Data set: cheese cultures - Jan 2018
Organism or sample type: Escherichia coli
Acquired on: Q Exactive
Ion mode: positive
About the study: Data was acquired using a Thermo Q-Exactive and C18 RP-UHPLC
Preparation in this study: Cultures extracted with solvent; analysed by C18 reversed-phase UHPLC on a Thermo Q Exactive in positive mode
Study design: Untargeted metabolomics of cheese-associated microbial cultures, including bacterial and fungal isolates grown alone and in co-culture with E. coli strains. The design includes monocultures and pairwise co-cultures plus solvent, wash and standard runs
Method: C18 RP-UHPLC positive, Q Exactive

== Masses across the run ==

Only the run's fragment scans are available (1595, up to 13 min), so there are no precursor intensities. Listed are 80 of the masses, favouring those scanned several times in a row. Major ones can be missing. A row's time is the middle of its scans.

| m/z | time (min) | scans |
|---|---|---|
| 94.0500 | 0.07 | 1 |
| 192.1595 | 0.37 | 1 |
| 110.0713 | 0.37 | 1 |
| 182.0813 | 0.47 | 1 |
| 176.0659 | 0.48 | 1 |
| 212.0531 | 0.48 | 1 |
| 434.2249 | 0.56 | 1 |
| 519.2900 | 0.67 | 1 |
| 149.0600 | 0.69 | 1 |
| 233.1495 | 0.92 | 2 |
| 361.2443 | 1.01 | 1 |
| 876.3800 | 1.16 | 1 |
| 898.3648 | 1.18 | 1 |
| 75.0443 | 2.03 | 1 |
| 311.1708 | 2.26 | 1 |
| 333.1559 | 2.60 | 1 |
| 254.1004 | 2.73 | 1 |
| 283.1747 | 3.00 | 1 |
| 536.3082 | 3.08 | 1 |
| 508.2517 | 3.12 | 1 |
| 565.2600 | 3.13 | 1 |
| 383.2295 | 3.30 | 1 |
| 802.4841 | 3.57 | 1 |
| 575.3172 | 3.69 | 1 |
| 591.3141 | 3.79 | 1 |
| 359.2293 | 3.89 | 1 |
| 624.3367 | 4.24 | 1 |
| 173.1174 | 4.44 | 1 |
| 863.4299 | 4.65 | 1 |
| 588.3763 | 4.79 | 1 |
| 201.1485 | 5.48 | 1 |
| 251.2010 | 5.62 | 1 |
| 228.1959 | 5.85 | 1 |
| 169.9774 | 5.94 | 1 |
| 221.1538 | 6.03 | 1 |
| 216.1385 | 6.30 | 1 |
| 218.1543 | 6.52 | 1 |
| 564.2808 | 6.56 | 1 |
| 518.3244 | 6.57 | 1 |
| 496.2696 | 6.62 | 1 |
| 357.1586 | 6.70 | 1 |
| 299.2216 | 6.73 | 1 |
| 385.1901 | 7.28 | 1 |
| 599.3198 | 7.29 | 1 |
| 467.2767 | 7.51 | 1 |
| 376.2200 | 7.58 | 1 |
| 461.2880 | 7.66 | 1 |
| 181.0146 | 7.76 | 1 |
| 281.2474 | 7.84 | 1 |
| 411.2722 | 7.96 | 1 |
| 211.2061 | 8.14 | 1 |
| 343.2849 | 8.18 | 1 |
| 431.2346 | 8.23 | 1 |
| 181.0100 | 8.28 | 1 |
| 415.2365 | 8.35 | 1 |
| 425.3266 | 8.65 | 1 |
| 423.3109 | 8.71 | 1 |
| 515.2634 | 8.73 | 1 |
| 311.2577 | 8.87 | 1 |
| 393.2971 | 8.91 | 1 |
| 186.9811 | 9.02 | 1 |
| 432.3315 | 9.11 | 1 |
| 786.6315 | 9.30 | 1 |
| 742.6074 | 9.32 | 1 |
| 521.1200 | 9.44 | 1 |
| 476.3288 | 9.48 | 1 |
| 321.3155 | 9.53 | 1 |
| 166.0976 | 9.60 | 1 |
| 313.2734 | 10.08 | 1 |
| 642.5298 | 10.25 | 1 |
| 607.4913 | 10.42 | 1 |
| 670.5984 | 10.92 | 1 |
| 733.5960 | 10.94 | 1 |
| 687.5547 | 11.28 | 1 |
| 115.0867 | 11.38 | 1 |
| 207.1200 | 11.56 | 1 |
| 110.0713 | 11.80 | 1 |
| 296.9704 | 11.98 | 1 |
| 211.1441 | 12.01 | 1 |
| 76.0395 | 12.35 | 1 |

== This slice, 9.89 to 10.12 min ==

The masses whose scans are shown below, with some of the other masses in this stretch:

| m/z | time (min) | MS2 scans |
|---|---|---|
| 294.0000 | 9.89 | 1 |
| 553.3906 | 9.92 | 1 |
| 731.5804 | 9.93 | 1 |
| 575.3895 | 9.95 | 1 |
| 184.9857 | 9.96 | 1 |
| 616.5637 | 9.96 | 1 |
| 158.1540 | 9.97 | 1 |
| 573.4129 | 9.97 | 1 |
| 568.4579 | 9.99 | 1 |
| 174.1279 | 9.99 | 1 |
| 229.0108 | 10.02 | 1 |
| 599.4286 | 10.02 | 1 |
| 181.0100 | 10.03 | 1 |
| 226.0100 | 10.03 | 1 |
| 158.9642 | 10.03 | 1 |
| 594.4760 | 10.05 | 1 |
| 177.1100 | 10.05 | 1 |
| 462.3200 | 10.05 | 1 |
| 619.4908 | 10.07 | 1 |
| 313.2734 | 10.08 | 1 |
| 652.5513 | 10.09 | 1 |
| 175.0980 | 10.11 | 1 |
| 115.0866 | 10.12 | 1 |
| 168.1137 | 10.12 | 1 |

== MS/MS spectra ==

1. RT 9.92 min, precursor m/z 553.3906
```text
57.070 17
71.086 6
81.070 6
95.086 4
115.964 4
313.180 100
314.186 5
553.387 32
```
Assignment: Best ion formula, uncertain: C30H58NaO5S+. A better scan would help confirm this. Estimated probability 0.69.
Structure candidates for C30H58O5S [M+Na]+, most likely first:
Didodecyl 3,3'-sulphinylbispropionate, CCCCCCCCCCCCOC(=O)CC[S+]([O-])CCC(=O)OCCCCCCCCCCCC 0.24
none of these 0.76
Peak formulas, by exact mass:
m/z 553.387 C30H58NaO5S+ precursor
m/z 313.180 C15H30NaO3S+
m/z 95.086 C7H11+
m/z 81.070 C6H9+
m/z 71.086 C5H11+
m/z 57.070 C4H9+

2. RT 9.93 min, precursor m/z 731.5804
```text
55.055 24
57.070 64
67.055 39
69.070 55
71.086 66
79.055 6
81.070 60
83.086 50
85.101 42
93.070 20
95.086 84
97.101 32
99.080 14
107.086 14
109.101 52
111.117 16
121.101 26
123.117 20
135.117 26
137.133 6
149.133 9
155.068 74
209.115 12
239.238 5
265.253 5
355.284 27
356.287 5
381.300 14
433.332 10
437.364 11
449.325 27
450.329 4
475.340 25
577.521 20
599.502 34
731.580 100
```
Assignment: Best ion formula, uncertain: C43H80NaO7+.
Peak formulas, by exact mass:
m/z 731.580 C43H80NaO7+ precursor
m/z 599.502 C37H68NaO4+
m/z 577.521 C37H69O4+
m/z 475.340 C27H48NaO5+
m/z 437.364 C27H49O4+
m/z 433.332 C27H45O4+
m/z 381.300 C23H41O4+
m/z 355.284 C21H39O4+
m/z 265.253 C18H33O+
m/z 239.238 C16H31O+
m/z 209.115 C10H18NaO3+
m/z 155.068 C6H12NaO3+
m/z 149.133 C11H17+
m/z 137.133 C10H17+
m/z 135.117 C10H15+
m/z 123.117 C9H15+
m/z 121.101 C9H13+
m/z 111.117 C8H15+
m/z 109.101 C8H13+
m/z 107.086 C8H11+
m/z 99.080 C6H11O+
m/z 97.101 C7H13+
m/z 95.086 C7H11+
m/z 93.070 C7H9+
m/z 85.101 C6H13+
m/z 83.086 C6H11+
m/z 81.070 C6H9+
m/z 79.055 C6H7+
m/z 71.086 C5H11+
m/z 69.070 C5H9+
m/z 67.055 C5H7+
m/z 57.070 C4H9+
m/z 55.055 C4H7+

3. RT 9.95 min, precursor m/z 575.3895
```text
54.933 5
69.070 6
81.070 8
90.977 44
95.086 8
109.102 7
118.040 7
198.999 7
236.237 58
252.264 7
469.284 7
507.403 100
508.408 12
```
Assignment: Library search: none. No formula scored well. Low-mass fragments fit 109.102 C8H13+, 95.086 C7H11+, 81.070 C6H9+, 69.070 C5H9+.

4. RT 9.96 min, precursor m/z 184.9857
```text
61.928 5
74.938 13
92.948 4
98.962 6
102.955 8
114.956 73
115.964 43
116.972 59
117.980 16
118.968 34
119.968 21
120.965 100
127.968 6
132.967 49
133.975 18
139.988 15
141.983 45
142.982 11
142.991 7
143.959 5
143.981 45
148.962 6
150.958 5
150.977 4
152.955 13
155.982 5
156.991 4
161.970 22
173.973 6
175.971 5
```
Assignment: Likely inorganic or metal-containing ion. Estimated probability 0.80.

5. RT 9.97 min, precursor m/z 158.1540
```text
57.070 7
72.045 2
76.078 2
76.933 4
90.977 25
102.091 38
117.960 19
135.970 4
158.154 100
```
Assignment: C9H20NO+; most likely C9H19NO as [M+H]+. No structure assigned.

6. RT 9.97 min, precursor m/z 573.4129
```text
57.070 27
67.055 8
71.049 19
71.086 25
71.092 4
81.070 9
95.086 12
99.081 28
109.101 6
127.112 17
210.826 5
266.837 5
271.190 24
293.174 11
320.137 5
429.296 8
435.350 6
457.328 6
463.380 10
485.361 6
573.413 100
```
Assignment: Best ion formula, uncertain: C33H58NaO6+.
Peak formulas, by exact mass:
m/z 573.413 C33H58NaO6+ precursor
m/z 463.380 C29H51O4+
m/z 457.328 C27H46NaO4+
m/z 271.190 C15H27O4+
m/z 127.112 C8H15O+
m/z 109.101 C8H13+
m/z 99.081 C6H11O+
m/z 95.086 C7H11+
m/z 81.070 C6H9+
m/z 71.086 C5H11+
m/z 71.049 C4H7O+
m/z 67.055 C5H7+
m/z 57.070 C4H9+

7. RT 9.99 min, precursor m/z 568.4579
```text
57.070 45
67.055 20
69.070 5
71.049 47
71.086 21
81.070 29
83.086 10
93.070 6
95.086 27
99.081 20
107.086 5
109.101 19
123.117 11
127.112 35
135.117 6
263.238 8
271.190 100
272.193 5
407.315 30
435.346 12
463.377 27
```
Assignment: [M+NH4]+ of TG 30:2, C33H58O6 (rule-based lipid annotation). Sum composition; the individual chains are not resolved.
Peak formulas, by exact mass:
m/z 463.377 C29H51O4+
m/z 435.346 C27H47O4+
m/z 407.315 C25H43O4+
m/z 271.190 C15H27O4+
m/z 135.117 C10H15+
m/z 127.112 C8H15O+
m/z 123.117 C9H15+
m/z 109.101 C8H13+
m/z 107.086 C8H11+
m/z 99.081 C6H11O+
m/z 95.086 C7H11+
m/z 93.070 C7H9+
m/z 83.086 C6H11+
m/z 81.070 C6H9+
m/z 71.086 C5H11+
m/z 71.049 C4H7O+
m/z 69.070 C5H9+
m/z 67.055 C5H7+
m/z 57.070 C4H9+

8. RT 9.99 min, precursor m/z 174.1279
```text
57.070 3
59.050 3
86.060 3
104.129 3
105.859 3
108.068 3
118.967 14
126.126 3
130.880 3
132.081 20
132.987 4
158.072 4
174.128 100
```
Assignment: C12H16N+; most likely C12H15N as [M+H]+. No structure assigned.

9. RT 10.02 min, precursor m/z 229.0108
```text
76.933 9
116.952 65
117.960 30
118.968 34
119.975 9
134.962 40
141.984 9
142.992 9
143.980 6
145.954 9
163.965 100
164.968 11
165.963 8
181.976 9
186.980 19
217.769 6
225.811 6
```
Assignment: Likely inorganic or metal-containing ion. Estimated probability 0.80.

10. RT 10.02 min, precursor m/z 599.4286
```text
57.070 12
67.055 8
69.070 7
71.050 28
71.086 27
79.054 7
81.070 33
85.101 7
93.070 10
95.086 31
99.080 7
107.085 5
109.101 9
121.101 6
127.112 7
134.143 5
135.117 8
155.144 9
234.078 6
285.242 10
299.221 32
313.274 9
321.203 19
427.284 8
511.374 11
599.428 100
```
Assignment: Best ion formula, uncertain: C35H60NaO6+.
Peak formulas, by exact mass:
m/z 599.428 C35H60NaO6+ precursor
m/z 511.374 C31H52NaO4+
m/z 321.203 C17H30NaO4+
m/z 313.274 C19H37O3+
m/z 299.221 C17H31O4+
m/z 285.242 C17H33O3+
m/z 155.144 C10H19O+
m/z 135.117 C10H15+
m/z 127.112 C8H15O+
m/z 121.101 C9H13+
m/z 109.101 C8H13+
m/z 107.085 C8H11+
m/z 99.080 C6H11O+
m/z 95.086 C7H11+
m/z 93.070 C7H9+
m/z 85.101 C6H13+
m/z 81.070 C6H9+
m/z 79.054 C6H7+
m/z 71.086 C5H11+
m/z 71.050 C4H7O+
m/z 69.070 C5H9+
m/z 67.055 C5H7+
m/z 57.070 C4H9+

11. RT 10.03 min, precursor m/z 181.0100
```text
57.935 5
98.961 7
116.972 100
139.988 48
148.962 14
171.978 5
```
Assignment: Likely inorganic or metal-containing ion. Estimated probability 0.80.

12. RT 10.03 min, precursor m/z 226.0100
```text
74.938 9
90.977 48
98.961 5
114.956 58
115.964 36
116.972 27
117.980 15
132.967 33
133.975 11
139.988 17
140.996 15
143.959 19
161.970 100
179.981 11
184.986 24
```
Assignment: Likely inorganic or metal-containing ion. Estimated probability 0.80.

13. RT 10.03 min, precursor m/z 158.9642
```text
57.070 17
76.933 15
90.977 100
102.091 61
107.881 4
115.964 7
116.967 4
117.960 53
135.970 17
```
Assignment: Likely salt cluster ion. A better scan would help confirm this. Estimated probability 0.78.

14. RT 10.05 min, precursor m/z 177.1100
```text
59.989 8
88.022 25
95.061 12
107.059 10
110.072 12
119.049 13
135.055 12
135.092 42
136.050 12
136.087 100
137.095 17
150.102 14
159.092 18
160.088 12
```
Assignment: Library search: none. No formula scored well. Low-mass fragments fit 95.061 C5H7N2+.

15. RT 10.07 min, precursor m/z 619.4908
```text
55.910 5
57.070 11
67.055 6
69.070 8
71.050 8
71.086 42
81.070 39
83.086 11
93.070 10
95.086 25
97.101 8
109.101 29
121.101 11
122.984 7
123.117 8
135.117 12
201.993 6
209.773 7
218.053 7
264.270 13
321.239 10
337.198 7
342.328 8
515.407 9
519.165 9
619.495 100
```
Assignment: Best ion formula, uncertain: C36H68NaO6+. Estimated probability 0.57.
Structure candidates for C36H68O6 [M+Na]+, most likely first:
CCCCCCCCCCCCCOCCOCCOCCCCC(O)CCCCCCCCCC1=CC(C)OC1=O 0.14
none of these 0.86
Peak formulas, by exact mass:
m/z 619.495 C36H68NaO6+ precursor
m/z 515.407 C31H56NaO4+
m/z 337.198 C17H30NaO5+
m/z 321.239 C18H34NaO3+
m/z 135.117 C10H15+
m/z 123.117 C9H15+
m/z 121.101 C9H13+
m/z 109.101 C8H13+
m/z 97.101 C7H13+
m/z 95.086 C7H11+
m/z 93.070 C7H9+
m/z 83.086 C6H11+
m/z 81.070 C6H9+
m/z 71.086 C5H11+
m/z 71.050 C4H7O+
m/z 69.070 C5H9+
m/z 67.055 C5H7+
m/z 57.070 C4H9+

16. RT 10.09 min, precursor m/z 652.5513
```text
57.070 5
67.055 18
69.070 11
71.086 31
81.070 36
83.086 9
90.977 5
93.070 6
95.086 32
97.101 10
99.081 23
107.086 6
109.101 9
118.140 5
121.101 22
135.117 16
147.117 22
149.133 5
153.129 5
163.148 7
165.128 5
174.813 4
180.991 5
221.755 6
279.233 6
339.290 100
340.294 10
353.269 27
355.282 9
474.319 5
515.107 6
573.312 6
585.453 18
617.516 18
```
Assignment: Best ion formula, uncertain: C39H74NO6+.
Peak formulas, by exact mass:
m/z 617.516 C39H69O5+
m/z 353.269 C21H37O4+
m/z 339.290 C21H39O3+
m/z 279.233 C18H31O2+
m/z 165.128 C11H17O+
m/z 163.148 C12H19+
m/z 149.133 C11H17+
m/z 147.117 C11H15+
m/z 135.117 C10H15+
m/z 121.101 C9H13+
m/z 109.101 C8H13+
m/z 107.086 C8H11+
m/z 99.081 C6H11O+
m/z 97.101 C7H13+
m/z 95.086 C7H11+
m/z 93.070 C7H9+
m/z 83.086 C6H11+
m/z 81.070 C6H9+
m/z 71.086 C5H11+
m/z 69.070 C5H9+
m/z 67.055 C5H7+
m/z 57.070 C4H9+

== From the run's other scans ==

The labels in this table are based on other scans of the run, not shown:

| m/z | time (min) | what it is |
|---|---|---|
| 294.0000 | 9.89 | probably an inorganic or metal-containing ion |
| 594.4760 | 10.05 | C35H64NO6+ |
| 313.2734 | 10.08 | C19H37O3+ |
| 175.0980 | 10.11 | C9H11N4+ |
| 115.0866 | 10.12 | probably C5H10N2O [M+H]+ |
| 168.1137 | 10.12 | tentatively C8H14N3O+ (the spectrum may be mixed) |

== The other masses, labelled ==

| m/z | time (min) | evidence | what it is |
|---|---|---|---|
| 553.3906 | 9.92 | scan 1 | tentatively C30H58NaO5S+ |
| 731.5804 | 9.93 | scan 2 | tentatively C43H80NaO7+ |
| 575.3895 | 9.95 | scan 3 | unknown |
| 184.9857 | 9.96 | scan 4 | probably an inorganic or metal-containing ion |
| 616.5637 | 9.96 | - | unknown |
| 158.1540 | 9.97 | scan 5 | probably C9H19NO [M+H]+ |
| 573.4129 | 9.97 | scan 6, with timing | probably [M+Na]+ of the molecule that gives 568.4579 (TG 30:2) |
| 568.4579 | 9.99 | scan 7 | TG 30:2, C33H58O6 [M+NH4]+ |
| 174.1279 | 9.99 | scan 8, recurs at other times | probably C12H15N [M+H]+ (perhaps background, or a peak's tail) |
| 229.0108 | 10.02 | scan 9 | probably an inorganic or metal-containing ion |
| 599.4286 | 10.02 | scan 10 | tentatively C35H60NaO6+ |
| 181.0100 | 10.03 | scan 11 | probably an inorganic or metal-containing ion |
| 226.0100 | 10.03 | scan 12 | probably an inorganic or metal-containing ion |
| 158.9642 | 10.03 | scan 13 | probably a salt cluster ion |
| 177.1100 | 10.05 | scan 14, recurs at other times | unknown (perhaps background, or a peak's tail) |
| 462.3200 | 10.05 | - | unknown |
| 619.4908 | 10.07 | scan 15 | tentatively C36H68NaO6+ |
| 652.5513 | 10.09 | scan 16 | tentatively C39H74NO6+ |

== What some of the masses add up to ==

- At 9.99 min, 2 masses probably come from one molecule, TG 30:2 (C33H58O6): 568.4579 [M+NH4]+ and 573.4129 [M+Na]+.